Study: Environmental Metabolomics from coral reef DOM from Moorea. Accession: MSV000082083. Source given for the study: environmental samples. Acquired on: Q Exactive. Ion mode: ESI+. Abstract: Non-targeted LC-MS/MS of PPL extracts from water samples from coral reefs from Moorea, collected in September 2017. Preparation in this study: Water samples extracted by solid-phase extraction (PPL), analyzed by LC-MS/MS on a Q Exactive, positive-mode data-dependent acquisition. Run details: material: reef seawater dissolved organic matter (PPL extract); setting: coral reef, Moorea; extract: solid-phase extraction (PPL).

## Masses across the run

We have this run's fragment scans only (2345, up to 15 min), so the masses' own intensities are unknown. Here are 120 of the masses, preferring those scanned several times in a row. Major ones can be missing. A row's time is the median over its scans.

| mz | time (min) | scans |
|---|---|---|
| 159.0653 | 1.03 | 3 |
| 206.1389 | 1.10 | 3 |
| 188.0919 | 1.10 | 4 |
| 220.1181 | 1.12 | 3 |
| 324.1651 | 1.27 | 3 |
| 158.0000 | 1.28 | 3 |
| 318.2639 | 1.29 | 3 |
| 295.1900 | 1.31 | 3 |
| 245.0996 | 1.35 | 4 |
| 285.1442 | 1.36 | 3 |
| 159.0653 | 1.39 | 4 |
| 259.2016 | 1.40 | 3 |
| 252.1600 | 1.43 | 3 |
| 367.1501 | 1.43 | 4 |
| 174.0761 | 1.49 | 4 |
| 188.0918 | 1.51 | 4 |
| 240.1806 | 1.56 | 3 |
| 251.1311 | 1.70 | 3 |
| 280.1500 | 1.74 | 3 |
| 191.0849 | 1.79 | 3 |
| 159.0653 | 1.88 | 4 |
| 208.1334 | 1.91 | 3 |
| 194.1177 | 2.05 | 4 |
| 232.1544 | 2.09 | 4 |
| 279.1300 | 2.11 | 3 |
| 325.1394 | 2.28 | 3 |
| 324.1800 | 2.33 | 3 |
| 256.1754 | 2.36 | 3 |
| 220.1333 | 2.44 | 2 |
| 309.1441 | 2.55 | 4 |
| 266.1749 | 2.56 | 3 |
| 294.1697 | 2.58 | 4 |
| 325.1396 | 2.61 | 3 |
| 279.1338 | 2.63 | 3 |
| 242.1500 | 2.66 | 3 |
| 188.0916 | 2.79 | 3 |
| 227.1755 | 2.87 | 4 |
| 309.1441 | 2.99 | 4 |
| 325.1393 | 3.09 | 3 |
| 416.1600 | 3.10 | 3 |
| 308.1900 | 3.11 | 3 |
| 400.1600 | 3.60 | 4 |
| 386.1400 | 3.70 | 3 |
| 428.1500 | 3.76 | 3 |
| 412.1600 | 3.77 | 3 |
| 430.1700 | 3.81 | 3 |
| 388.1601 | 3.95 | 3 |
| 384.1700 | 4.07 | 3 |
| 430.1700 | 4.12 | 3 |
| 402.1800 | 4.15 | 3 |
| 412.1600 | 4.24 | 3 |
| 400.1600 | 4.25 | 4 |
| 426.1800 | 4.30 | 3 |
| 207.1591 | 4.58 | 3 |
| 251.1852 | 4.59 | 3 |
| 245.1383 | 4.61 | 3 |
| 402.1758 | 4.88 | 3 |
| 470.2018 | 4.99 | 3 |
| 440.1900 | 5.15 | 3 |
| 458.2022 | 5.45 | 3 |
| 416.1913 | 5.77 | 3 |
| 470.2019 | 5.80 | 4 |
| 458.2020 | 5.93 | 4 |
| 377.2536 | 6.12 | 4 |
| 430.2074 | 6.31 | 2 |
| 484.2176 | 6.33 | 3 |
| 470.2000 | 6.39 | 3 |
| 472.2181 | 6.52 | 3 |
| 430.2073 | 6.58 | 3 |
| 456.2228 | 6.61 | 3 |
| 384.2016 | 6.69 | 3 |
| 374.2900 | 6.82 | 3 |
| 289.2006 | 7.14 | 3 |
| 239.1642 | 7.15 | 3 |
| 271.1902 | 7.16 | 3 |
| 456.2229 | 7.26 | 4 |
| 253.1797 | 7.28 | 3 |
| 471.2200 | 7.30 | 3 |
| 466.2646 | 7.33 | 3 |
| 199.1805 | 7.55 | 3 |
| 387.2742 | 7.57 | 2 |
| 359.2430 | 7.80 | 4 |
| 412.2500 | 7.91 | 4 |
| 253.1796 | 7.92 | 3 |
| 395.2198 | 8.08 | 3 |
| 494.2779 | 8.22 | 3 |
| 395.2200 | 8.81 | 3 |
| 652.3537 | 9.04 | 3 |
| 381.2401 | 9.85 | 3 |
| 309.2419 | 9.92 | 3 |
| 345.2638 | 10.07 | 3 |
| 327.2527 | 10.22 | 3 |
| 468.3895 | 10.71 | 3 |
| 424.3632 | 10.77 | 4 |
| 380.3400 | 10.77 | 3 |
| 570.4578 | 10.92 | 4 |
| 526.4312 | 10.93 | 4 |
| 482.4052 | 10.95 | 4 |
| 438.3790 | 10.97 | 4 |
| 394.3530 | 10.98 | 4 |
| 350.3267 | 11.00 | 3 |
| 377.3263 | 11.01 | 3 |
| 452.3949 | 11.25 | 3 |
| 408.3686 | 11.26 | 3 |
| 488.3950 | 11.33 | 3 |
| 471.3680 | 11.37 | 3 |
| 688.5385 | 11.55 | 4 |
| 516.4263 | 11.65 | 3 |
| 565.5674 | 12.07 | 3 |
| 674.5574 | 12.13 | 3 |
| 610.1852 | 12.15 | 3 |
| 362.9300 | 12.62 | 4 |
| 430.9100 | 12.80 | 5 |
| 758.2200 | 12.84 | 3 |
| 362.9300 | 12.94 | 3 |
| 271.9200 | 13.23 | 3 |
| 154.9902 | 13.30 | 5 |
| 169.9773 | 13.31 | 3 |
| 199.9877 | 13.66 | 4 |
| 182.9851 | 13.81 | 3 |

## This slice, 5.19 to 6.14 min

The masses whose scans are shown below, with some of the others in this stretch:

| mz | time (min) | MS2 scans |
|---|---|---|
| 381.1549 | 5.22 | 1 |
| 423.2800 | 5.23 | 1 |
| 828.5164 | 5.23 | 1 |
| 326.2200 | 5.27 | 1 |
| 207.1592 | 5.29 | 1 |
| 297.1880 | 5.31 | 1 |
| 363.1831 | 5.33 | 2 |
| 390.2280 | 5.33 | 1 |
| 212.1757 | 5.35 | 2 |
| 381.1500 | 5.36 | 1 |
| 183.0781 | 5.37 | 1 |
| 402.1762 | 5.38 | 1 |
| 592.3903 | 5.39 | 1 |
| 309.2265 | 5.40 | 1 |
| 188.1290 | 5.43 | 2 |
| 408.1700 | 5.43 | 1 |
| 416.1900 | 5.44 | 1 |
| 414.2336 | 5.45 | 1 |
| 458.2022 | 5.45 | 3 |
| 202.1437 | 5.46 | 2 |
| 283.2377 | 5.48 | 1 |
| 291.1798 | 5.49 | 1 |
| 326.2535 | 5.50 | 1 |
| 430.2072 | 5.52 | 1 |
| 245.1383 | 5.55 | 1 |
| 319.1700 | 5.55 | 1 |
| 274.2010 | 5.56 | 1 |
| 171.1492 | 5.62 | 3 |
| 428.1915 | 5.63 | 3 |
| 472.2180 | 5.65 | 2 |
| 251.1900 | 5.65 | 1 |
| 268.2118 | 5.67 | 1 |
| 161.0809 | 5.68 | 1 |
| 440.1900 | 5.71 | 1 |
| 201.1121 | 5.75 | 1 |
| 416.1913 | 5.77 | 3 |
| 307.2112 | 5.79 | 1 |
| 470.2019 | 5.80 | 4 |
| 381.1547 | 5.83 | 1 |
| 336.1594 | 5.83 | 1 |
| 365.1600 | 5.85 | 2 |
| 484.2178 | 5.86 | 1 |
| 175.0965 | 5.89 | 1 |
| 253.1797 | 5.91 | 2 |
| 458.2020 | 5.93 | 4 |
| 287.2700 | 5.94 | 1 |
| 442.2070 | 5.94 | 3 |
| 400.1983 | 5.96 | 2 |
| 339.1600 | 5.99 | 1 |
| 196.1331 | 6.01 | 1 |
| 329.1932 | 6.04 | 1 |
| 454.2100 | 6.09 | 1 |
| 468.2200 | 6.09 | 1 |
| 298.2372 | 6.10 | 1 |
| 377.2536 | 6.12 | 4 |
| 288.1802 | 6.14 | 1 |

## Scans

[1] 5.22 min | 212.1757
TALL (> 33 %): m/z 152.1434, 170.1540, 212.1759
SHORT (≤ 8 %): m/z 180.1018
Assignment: Ion C11H22N3O+, likely [M+H]+ of C11H21N3O; structure open.
Annotated peaks:
212.1759 = C11H22N3O+ (precursor)
170.1540 = C10H20NO+
152.1434 = C10H18N+

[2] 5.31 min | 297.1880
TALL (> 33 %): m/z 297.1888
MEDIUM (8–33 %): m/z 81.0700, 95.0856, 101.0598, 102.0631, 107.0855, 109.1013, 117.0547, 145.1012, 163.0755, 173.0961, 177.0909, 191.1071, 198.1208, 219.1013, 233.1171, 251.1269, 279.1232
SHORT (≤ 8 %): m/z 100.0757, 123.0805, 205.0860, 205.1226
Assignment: Low-mass fragments fit 123.0805 C8H11O+, 109.1013 C8H13+, 107.0855 C8H11+, 101.0598 C5H9O2+, 100.0757 C5H10NO+, 95.0856 C7H11+, 81.0700 C6H9+.

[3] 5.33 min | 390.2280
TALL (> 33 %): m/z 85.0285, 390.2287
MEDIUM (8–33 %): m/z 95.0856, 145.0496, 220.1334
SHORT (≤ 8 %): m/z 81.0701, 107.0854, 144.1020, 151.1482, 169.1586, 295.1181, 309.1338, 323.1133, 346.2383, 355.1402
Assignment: Ion formula probably C22H32NO5+.
Annotated peaks:
390.2287 = C22H32NO5+ (precursor)
346.2383 = C21H32NO3+
220.1334 = C13H18NO2+
169.1586 = C11H21O+
151.1482 = C11H19+
145.0496 = C6H9O4+
144.1020 = C7H14NO2+
107.0854 = C8H11+
95.0856 = C7H11+
85.0285 = C4H5O2+
81.0701 = C6H9+

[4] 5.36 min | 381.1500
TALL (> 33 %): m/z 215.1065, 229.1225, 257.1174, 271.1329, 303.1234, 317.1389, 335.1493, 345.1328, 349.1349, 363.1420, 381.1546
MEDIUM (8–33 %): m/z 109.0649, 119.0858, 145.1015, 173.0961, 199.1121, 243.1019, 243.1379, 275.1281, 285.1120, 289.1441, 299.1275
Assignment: Likely calcium adduct ion: CaC14H31NO6S+.

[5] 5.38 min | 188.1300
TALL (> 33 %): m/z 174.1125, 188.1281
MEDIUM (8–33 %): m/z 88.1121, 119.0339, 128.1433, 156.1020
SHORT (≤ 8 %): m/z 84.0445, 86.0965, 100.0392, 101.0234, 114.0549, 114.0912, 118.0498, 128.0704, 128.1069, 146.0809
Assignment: Low-mass fragments fit 174.1125 C8H16NO3+, 156.1020 C8H14NO2+, 128.1433 C8H18N+, 128.1069 C7H14NO+, 118.0498 C4H8NO3+, 114.0912 C6H12NO+, 101.0234 C4H5O3+, 100.0392 C4H6NO2+, 88.1121 C5H14N+, 86.0965 C5H12N+.

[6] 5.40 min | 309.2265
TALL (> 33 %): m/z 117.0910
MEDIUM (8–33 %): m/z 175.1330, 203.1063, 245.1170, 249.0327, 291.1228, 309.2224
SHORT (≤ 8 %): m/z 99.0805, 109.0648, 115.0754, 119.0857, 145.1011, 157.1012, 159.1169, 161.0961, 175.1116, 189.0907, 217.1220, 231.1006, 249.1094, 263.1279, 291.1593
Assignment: Tentatively PPG (5), CC(O)COC(C)COC(C)COC(C)COC(C)CO or a related isomer (C15H32O6, [M+H]+).
Annotated peaks:
175.1330 = C9H19O3+
161.0961 = C11H13O+
159.1169 = C12H15+
157.1012 = C12H13+
145.1011 = C11H13+
119.0857 = C9H11+
117.0910 = C6H13O2+
115.0754 = C6H11O2+
109.0648 = C7H9O+
99.0805 = C6H11O+

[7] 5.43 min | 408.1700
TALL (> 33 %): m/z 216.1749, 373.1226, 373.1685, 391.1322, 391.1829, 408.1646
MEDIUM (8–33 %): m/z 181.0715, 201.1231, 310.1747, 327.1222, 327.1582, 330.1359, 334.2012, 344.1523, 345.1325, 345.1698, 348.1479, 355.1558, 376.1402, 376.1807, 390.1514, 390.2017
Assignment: Mass differences fit C2H4O2 to 348.1479.

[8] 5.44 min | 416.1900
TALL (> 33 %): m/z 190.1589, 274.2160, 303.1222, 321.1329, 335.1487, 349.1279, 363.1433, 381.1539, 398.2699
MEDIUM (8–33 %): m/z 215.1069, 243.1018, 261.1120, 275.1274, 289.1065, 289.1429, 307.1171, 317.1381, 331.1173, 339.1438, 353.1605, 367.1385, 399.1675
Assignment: The ion is C19H30NO9+.
Annotated peaks:
381.1539 = C19H25O8+
367.1385 = C18H23O8+
363.1433 = C19H23O7+
353.1605 = C18H25O7+
349.1279 = C18H21O7+
339.1438 = C17H23O7+
335.1487 = C18H23O6+
331.1173 = C18H19O6+
321.1329 = C17H21O6+
317.1381 = C18H21O5+
307.1171 = C16H19O6+
303.1222 = C17H19O5+
289.1429 = C17H21O4+
289.1065 = C16H17O5+
275.1274 = C16H19O4+
215.1069 = C14H15O2+
190.1589 = C13H20N+

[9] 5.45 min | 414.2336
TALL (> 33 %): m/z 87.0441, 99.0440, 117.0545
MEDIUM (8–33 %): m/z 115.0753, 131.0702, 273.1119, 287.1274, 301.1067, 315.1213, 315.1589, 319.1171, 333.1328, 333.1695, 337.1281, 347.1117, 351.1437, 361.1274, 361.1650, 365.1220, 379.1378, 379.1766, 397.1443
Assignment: Ion C17H36NO10+, likely [M+NH4]+ of C17H32O10; structure open. This scan alone may not settle the call.
Annotated peaks:
131.0702 = C6H11O3+
117.0545 = C5H9O3+
115.0753 = C6H11O2+
99.0440 = C5H7O2+
87.0441 = C4H7O2+

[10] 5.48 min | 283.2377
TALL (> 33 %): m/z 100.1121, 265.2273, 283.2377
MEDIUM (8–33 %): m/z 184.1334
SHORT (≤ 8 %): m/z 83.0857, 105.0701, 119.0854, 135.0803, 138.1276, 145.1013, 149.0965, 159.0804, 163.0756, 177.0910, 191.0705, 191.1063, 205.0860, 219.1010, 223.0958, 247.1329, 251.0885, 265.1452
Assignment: Ion C16H31N2O2+, likely [M+H]+ of C16H30N2O2; structure open. This scan alone may not settle the call.
Candidates for C16H30N2O2 [M+H]+, with the chance of each:
1,8-diazacyclooctadecane-9,18-dione, O=C1CCCCCCCCC(=O)NCCCCCCN1: 41%
none of these: 59%
Annotated peaks:
283.2377 = C16H31N2O2+ (precursor)
265.2273 = C16H29N2O+
184.1334 = C10H18NO2+
149.0965 = C10H13O+
145.1013 = C11H13+
138.1276 = C9H16N+
135.0803 = C9H11O+
119.0854 = C9H11+
105.0701 = C8H9+
100.1121 = C6H14N+
83.0857 = C6H11+

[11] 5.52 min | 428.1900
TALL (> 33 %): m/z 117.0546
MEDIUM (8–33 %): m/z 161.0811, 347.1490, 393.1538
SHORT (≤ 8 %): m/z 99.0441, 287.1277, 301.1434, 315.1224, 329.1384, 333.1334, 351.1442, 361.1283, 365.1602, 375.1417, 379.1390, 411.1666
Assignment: Ion C20H30NO9+, likely [M+NH4]+ of C20H26O9; structure open.
Annotated peaks:
411.1666 = C20H27O9+
393.1538 = C20H25O8+
379.1390 = C19H23O8+
365.1602 = C19H25O7+
361.1283 = C19H21O7+
351.1442 = C18H23O7+
347.1490 = C19H23O6+
333.1334 = C18H21O6+
329.1384 = C19H21O5+
315.1224 = C18H19O5+
301.1434 = C18H21O4+
287.1277 = C17H19O4+
161.0811 = C7H13O4+
117.0546 = C5H9O3+
99.0441 = C5H7O2+

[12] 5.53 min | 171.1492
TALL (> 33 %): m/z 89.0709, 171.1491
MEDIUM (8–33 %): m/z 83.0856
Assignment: Ion C9H19N2O+, likely [M+H]+ of C9H18N2O; structure open.
Candidates for C9H18N2O [M+H]+, with the chance of each:
2-amino-N-cyclohexylpropanamide, CC(N)C(=O)NC1CCCCC1: 8%
2-(methylamino)-N-(1-methylcyclopentyl)acetamide, CNCC(=O)NC1(C)CCCC1: 4%
1-Cyclohexyl-3-ethylurea, CCNC(=O)NC1CCCCC1: 4%
none of these: 84%
Annotated peaks:
171.1491 = C9H19N2O+ (precursor)
89.0709 = C3H9N2O+
83.0856 = C6H11+

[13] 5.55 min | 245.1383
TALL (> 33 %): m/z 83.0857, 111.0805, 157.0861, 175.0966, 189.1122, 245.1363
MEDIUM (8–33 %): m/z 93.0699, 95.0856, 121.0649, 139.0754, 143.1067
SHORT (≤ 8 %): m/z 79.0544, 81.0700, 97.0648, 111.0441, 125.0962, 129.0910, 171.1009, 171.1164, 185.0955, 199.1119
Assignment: Ion C12H21O5+, likely [M+H]+ of C12H20O5; structure open.
Annotated peaks:
245.1363 = C12H21O5+ (precursor)
189.1122 = C9H17O4+
175.0966 = C8H15O4+
171.1009 = C9H15O3+
157.0861 = C8H13O3+
143.1067 = C8H15O2+
139.0754 = C8H11O2+
129.0910 = C7H13O2+
125.0962 = C8H13O+
121.0649 = C8H9O+
111.0805 = C7H11O+
111.0441 = C6H7O2+
97.0648 = C6H9O+
95.0856 = C7H11+
93.0699 = C7H9+
83.0857 = C6H11+
81.0700 = C6H9+
79.0544 = C6H7+

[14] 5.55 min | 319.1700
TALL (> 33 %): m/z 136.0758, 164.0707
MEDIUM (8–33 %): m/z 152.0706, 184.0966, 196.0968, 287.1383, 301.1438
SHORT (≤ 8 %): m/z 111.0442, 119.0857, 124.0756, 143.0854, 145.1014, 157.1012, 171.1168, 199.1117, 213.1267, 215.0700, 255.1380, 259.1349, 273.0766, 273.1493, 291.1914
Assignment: Low-mass fragments fit 124.0756 C7H10NO+, 111.0442 C6H7O2+.

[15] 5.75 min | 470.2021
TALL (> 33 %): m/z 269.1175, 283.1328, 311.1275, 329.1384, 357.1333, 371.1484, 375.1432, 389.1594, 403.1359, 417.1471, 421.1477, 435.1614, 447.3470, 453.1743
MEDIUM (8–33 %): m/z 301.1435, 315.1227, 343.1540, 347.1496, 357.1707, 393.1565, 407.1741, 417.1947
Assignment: Ion C22H32NO10+, likely [M+NH4]+ of C22H28O10; structure open.
Annotated peaks:
453.1743 = C22H29O10+
389.1594 = C21H25O7+
375.1432 = C20H23O7+
371.1484 = C21H23O6+
357.1707 = C21H25O5+
357.1333 = C20H21O6+
347.1496 = C19H23O6+
343.1540 = C20H23O5+
329.1384 = C19H21O5+
311.1275 = C19H19O4+
301.1435 = C18H21O4+

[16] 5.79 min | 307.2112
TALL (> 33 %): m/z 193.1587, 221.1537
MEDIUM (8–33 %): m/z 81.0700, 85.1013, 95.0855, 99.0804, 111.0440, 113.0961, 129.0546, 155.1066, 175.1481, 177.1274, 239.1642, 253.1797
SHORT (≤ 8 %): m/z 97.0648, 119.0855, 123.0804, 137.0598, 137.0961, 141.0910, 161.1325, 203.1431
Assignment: The ion is C15H31O6+. This scan alone may not settle the call.
Annotated peaks:
253.1797 = C15H25O3+
239.1642 = C14H23O3+
221.1537 = C14H21O2+
203.1431 = C14H19O+
193.1587 = C13H21O+
177.1274 = C12H17O+
175.1481 = C13H19+
161.1325 = C12H17+
155.1066 = C9H15O2+
141.0910 = C8H13O2+
137.0961 = C9H13O+
137.0598 = C8H9O2+
129.0546 = C6H9O3+
123.0804 = C8H11O+
119.0855 = C9H11+
113.0961 = C7H13O+
111.0440 = C6H7O2+
99.0804 = C6H11O+
97.0648 = C6H9O+
95.0855 = C7H11+
85.1013 = C6H13+
81.0700 = C6H9+

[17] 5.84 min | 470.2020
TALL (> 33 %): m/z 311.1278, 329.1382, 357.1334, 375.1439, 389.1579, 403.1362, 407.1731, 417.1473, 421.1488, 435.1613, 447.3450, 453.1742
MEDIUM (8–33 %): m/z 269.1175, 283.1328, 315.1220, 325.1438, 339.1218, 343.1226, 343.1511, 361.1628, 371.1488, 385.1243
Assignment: Ion C22H32NO10+, likely [M+NH4]+ of C22H28O10; structure open.
Annotated peaks:
453.1742 = C22H29O10+
421.1488 = C21H25O9+
375.1439 = C20H23O7+
371.1488 = C21H23O6+
357.1334 = C20H21O6+
339.1218 = C20H19O5+
329.1382 = C19H21O5+
325.1438 = C20H21O4+
311.1278 = C19H19O4+

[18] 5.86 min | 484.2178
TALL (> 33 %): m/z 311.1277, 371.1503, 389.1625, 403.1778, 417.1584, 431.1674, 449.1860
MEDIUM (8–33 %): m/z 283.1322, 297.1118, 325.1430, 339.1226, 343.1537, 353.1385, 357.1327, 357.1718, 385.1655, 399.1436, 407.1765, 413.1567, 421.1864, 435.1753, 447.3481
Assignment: Ion C23H34NO10+, likely [M+NH4]+ of C23H30O10; structure open.

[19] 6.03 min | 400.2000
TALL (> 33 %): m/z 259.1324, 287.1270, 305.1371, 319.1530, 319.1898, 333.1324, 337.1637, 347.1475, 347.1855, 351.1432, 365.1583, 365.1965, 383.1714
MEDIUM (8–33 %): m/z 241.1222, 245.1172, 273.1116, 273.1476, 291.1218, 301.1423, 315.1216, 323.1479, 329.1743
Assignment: Unknown.

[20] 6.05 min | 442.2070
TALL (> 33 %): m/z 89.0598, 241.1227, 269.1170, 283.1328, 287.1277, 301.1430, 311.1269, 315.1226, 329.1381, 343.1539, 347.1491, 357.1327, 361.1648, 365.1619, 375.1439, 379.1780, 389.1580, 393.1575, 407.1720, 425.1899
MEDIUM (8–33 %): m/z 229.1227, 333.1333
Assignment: Ion C21H32NO9+, likely [M+NH4]+ of C21H28O9; structure open.
Annotated peaks:
375.1439 = C20H23O7+
361.1648 = C20H25O6+
357.1327 = C20H21O6+
347.1491 = C19H23O6+
343.1539 = C20H23O5+
333.1333 = C18H21O6+
329.1381 = C19H21O5+
315.1226 = C18H19O5+
311.1269 = C19H19O4+
301.1430 = C18H21O4+
283.1328 = C18H19O3+
241.1227 = C16H17O2+
229.1227 = C15H17O2+
89.0598 = C4H9O2+

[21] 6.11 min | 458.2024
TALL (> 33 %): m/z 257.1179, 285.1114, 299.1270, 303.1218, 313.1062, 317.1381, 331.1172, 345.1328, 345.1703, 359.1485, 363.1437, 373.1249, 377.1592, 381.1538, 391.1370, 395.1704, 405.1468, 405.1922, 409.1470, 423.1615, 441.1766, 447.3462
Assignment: Ion C21H32NO10+, likely [M+NH4]+ of C21H28O10; structure open.
Annotated peaks:
441.1766 = C21H29O10+
395.1704 = C20H27O8+
381.1538 = C19H25O8+
377.1592 = C20H25O7+
363.1437 = C19H23O7+
359.1485 = C20H23O6+
345.1703 = C20H25O5+
345.1328 = C19H21O6+
331.1172 = C18H19O6+
317.1381 = C18H21O5+
313.1062 = C18H17O5+
299.1270 = C18H19O4+

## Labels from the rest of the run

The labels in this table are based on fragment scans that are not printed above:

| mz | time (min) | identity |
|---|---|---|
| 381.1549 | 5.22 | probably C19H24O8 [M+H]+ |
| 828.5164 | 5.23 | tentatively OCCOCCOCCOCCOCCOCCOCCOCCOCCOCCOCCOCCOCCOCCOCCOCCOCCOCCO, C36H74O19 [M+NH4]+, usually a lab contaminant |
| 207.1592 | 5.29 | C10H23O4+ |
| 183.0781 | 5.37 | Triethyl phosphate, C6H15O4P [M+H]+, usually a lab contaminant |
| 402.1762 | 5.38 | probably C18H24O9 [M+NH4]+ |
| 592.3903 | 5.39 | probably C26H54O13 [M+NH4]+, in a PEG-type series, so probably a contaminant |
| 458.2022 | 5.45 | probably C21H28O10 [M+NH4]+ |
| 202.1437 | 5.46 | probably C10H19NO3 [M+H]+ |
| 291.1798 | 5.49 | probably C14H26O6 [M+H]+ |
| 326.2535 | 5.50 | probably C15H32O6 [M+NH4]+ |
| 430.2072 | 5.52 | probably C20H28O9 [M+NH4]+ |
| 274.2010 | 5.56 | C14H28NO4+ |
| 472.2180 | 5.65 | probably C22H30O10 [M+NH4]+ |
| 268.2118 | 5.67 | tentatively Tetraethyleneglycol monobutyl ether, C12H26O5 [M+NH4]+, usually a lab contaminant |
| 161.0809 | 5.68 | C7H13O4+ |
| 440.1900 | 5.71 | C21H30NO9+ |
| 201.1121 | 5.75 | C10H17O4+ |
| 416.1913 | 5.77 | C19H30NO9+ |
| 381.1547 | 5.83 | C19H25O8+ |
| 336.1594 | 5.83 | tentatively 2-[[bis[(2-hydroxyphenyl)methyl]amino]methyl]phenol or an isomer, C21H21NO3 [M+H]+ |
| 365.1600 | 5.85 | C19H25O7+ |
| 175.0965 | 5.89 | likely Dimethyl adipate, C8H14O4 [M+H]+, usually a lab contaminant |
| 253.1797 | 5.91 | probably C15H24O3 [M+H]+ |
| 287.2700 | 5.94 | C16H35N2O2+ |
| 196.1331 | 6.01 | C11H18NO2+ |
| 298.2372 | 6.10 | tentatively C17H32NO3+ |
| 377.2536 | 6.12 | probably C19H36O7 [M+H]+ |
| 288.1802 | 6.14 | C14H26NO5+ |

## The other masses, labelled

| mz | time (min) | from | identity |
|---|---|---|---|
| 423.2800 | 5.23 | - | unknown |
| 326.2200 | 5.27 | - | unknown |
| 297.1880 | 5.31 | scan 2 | unknown |
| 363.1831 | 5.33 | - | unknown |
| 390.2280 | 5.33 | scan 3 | tentatively C22H32NO5+ |
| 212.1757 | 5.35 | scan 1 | probably C11H21N3O [M+H]+ |
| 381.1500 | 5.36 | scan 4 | probably a calcium adduct ion |
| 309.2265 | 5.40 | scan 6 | tentatively PPG (5) or an isomer, C15H32O6 [M+H]+, usually a lab contaminant |
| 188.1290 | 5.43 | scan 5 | unknown |
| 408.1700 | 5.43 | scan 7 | unknown |
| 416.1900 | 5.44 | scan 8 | C19H30NO9+ |
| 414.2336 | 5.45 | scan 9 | probably C17H32O10 [M+NH4]+ |
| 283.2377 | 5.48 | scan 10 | probably C16H30N2O2 [M+H]+ |
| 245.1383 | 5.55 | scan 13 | probably C12H20O5 [M+H]+ |
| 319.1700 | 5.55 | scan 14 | unknown |
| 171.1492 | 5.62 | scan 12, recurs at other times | probably C9H18N2O [M+H]+ (perhaps background, or a peak's tail) |
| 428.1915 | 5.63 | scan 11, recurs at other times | probably C20H26O9 [M+NH4]+ (perhaps background, or a peak's tail) |
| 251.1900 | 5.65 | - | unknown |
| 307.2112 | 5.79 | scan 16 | probably C15H31O6+ |
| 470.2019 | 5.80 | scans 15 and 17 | probably C22H28O10 [M+NH4]+ |
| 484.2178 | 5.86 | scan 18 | probably C23H30O10 [M+NH4]+ |
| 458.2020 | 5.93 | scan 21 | probably C21H28O10 [M+NH4]+ |
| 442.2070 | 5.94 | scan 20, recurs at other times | probably C21H28O9 [M+NH4]+ (perhaps background, or a peak's tail) |
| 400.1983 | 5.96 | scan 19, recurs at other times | unknown (perhaps background, or a peak's tail) |
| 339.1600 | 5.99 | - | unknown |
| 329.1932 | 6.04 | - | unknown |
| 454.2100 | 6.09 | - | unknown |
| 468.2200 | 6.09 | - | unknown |